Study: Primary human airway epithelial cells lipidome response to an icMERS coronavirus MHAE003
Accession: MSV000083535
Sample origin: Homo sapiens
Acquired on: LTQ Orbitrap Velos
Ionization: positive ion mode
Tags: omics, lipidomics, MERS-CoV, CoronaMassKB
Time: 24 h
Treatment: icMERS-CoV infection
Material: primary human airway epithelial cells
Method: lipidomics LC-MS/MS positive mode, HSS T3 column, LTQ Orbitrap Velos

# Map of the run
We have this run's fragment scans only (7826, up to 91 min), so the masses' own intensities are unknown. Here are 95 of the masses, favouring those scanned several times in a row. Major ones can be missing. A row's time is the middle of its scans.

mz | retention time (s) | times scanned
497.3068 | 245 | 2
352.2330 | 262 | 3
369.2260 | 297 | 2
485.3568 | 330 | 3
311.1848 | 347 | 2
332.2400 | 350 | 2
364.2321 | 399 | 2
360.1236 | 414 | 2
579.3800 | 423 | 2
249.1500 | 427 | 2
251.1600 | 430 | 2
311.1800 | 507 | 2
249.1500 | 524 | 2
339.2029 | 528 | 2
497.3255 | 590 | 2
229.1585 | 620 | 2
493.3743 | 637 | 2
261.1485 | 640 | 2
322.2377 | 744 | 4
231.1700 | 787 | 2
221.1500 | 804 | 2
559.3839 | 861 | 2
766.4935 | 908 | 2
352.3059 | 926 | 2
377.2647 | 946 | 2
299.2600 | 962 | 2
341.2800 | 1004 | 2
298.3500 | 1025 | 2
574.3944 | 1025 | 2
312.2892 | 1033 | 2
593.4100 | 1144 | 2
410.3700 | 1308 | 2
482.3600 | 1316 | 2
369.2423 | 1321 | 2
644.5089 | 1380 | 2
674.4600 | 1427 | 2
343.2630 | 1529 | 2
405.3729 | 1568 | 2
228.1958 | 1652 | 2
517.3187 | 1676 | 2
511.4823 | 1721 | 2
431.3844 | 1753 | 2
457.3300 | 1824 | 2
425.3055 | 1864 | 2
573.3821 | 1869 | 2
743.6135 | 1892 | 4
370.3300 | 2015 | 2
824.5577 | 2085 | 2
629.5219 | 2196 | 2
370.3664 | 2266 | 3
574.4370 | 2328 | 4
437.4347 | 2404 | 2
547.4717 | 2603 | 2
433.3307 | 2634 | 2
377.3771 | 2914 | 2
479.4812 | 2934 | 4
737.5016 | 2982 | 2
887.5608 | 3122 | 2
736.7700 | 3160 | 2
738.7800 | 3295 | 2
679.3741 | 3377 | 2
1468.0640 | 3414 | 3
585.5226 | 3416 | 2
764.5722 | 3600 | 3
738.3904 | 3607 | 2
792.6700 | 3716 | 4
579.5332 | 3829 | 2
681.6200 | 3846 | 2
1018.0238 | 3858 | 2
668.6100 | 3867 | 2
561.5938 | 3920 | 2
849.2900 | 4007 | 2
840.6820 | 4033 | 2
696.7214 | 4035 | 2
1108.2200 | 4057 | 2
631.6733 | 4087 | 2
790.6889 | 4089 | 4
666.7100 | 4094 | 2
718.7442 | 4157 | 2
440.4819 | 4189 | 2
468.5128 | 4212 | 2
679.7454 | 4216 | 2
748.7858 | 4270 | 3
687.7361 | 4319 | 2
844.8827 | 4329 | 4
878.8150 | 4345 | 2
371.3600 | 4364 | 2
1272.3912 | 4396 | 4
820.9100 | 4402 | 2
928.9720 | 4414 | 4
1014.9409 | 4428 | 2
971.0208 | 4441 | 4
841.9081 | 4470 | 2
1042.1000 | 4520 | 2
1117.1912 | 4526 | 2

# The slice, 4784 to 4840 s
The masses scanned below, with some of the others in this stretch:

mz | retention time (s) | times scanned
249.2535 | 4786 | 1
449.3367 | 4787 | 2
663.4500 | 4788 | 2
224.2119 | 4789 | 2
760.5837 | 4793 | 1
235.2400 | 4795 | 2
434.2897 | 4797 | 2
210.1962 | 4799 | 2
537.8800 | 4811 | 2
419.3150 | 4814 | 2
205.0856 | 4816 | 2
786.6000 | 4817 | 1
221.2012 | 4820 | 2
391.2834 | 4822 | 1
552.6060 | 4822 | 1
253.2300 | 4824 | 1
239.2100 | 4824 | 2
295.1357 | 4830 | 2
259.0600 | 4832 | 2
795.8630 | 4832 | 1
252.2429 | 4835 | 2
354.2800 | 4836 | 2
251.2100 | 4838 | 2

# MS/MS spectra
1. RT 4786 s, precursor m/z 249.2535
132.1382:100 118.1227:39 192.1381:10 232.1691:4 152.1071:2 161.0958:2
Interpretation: Low-mass fragments fit 132.1382 C7H18NO+, 118.1227 C6H16NO+. No formula scored well. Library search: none.

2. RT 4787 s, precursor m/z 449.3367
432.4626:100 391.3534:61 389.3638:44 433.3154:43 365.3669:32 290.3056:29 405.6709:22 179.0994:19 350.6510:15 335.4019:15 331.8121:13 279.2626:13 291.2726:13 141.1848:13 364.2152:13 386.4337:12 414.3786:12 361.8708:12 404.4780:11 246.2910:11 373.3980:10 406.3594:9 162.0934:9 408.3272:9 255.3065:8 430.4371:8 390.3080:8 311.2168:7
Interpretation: Best ion formula, uncertain: C26H45N2O4+. A better scan would help confirm this.

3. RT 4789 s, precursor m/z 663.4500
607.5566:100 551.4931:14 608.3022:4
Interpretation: Ion formula C42H64O4P+; adduct and structure open. A better scan would help confirm this. Much of the strong signal is not assigned to this ion.

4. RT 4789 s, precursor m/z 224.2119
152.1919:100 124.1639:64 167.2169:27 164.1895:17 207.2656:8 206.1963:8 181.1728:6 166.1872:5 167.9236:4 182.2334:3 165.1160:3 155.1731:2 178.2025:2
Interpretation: Ion formula C13H26N3+; adduct and structure open. A better scan would help confirm this. Much of the strong signal is not assigned to this ion.

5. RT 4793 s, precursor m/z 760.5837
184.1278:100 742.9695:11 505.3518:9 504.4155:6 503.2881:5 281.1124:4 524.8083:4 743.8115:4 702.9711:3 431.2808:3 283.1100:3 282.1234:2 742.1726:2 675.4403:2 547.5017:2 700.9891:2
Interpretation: Best ion formula, uncertain: C42H83NO8P+. A better scan would help confirm this. Much of the strong signal is not assigned to this ion.

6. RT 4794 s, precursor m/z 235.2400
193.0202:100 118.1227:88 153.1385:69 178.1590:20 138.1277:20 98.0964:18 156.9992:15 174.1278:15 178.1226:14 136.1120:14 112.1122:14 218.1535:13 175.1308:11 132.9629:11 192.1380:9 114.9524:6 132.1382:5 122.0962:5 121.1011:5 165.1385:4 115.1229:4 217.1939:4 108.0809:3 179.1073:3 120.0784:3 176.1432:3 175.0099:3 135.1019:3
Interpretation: Possibly a dimer of the ion at 118.1227. Low-mass fragments fit 118.1227 C6H16NO+. No formula scored well. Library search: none.

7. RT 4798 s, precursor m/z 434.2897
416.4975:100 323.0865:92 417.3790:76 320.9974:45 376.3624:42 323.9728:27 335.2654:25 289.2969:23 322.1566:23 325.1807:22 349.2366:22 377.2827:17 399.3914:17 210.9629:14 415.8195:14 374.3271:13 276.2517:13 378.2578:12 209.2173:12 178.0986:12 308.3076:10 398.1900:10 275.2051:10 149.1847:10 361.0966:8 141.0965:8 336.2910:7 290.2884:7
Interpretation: Best ion formula, uncertain: C25H40NO5+. A better scan would help confirm this. Much of the strong signal is not assigned to this ion.

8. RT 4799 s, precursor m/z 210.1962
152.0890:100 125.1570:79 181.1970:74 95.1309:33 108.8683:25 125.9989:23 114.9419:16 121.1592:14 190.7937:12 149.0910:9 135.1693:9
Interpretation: Ion formula C12H24N3+; adduct and structure open. A better scan would help confirm this. Much of the strong signal is not assigned to this ion.

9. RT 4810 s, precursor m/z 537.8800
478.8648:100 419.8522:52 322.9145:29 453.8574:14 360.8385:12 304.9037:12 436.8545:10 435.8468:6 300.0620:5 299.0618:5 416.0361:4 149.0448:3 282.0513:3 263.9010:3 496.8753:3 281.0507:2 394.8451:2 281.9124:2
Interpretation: Likely inorganic or metal-containing ion.

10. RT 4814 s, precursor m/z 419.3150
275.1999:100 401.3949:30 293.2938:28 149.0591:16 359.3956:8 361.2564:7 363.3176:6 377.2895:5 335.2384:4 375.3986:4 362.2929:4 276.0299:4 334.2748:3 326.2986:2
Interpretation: Best ion formula, uncertain: C26H43O4+.
Assigned peaks:
  335.2384 = C24H31O+
  275.1999 = C18H27O2+
  149.0591 = C9H9O2+

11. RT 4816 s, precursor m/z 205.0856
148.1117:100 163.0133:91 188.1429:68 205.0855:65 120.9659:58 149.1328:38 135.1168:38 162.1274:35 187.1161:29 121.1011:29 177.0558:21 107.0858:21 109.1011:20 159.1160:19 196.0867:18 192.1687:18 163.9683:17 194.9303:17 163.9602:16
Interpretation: Precursor loses C2H4 to 177.0558. Low-mass fragments fit 107.0858 C8H11+. No formula scored well. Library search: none.

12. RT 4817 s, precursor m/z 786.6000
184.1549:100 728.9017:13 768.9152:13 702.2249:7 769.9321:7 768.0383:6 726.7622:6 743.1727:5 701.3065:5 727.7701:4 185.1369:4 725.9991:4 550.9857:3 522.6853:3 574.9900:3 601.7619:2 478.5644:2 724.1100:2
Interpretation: Best ion formula, uncertain: C44H85NO8P+.

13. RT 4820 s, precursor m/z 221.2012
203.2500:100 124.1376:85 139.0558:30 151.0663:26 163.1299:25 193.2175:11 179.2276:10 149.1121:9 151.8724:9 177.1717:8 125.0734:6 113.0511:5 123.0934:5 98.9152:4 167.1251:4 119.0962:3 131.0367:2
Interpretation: Best ion formula, uncertain: C14H25N2+. Another ion of the same compound would help confirm this. Much of the strong signal is not assigned to this ion.

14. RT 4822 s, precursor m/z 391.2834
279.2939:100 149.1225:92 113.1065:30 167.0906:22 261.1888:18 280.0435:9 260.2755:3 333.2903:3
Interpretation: Best ion formula, uncertain: C24H39O4+. A better scan would help confirm this. Much of the strong signal is not assigned to this ion.

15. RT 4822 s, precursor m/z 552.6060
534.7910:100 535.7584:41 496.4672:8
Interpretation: Best ion formula, uncertain: C37H78NO+. A better scan would help confirm this.

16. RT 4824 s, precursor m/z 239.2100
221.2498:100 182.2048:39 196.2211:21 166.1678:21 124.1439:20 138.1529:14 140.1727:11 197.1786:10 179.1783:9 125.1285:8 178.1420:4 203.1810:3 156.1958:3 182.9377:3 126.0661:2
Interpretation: Ion formula C14H27N2O+; adduct and structure open. A better scan would help confirm this. Much of the strong signal is not assigned to this ion.

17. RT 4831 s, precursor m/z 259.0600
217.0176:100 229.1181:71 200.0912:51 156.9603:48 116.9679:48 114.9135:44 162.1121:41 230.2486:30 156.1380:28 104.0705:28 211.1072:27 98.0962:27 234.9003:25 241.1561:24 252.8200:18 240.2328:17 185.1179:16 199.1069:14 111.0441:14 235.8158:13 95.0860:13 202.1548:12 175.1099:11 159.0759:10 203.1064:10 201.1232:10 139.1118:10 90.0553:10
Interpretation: Low-mass fragments fit 104.0705 C4H10NO2+, 98.0962 C6H12N+, 90.0553 C3H8NO2+. No formula scored well. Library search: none.

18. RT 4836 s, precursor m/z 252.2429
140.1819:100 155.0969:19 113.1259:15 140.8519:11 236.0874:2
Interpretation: Ion formula C15H30N3+; adduct and structure open. A better scan would help confirm this. Much of the strong signal is not assigned to this ion.

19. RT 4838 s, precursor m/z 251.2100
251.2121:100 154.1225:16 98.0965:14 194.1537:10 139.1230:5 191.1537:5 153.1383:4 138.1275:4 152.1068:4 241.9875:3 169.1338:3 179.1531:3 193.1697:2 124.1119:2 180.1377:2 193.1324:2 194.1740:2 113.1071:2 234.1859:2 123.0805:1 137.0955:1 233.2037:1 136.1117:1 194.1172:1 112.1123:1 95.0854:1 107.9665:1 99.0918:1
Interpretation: Formula candidates: C15H27N2O+, score 0.67. Top candidate: [M+H]+ of C15H26N2O. Assuming C15H27N2O+: assigned ions: 234.1859 C15H24NO+, 194.1537 C12H20NO+, 193.1697 C12H21N2+, 193.1324 C11H17N2O+, 191.1537 C12H19N2+, 180.1377 C11H18NO+, 169.1338 C9H17N2O+, 154.1225 C9H16NO+, 153.1383 C9H17N2+, 152.1068 C9H14NO+, 139.1230 C8H15N2+, 138.1275 C9H16N+, 137.0955 C9H13O+, 136.1117 C9H14N+, 124.1119 C8H14N+, 123.0805 C8H11O+, 113.1071 C6H13N2+, 112.1123 C7H14N+, 99.0918 C5H11N2+, 98.0965 C6H12N+, 95.0854 C7H11+. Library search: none.

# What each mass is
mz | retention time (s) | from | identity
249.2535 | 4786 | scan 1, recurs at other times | unassigned (perhaps background, or a peak's tail)
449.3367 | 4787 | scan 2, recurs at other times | tentatively C26H45N2O4+ (perhaps background, or a peak's tail)
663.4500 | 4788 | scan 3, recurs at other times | probably C42H64O4P+ (the spectrum may be mixed) (perhaps background, or a peak's tail)
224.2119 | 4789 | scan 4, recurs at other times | probably C13H26N3+ (the spectrum may be mixed) (perhaps background, or a peak's tail)
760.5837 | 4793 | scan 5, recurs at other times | tentatively C42H83NO8P+ (the spectrum may be mixed) (perhaps background, or a peak's tail)
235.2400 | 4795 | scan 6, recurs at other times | unassigned (perhaps background, or a peak's tail)
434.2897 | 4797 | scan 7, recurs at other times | tentatively C25H40NO5+ (the spectrum may be mixed) (perhaps background, or a peak's tail)
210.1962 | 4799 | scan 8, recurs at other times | probably C12H24N3+ (the spectrum may be mixed) (perhaps background, or a peak's tail)
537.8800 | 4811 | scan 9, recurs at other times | probably an inorganic or metal-containing ion (perhaps background, or a peak's tail)
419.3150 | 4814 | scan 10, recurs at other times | tentatively C26H43O4+ (perhaps background, or a peak's tail)
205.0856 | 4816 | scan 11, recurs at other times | unassigned (perhaps background, or a peak's tail)
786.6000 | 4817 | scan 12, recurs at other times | tentatively C44H85NO8P+ (perhaps background, or a peak's tail)
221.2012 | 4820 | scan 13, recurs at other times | tentatively C14H25N2+ (the spectrum may be mixed) (perhaps background, or a peak's tail)
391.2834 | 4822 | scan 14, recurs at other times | tentatively C24H39O4+ (the spectrum may be mixed) (perhaps background, or a peak's tail)
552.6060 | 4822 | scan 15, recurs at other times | tentatively C37H78NO+ (perhaps background, or a peak's tail)
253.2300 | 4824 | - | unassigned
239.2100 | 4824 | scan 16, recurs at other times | probably C14H27N2O+ (the spectrum may be mixed) (perhaps background, or a peak's tail)
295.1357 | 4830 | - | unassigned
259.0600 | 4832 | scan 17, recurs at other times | unassigned (perhaps background, or a peak's tail)
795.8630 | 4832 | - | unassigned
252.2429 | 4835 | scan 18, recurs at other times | probably C15H30N3+ (the spectrum may be mixed) (perhaps background, or a peak's tail)
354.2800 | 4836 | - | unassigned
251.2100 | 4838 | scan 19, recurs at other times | unassigned (perhaps background, or a peak's tail)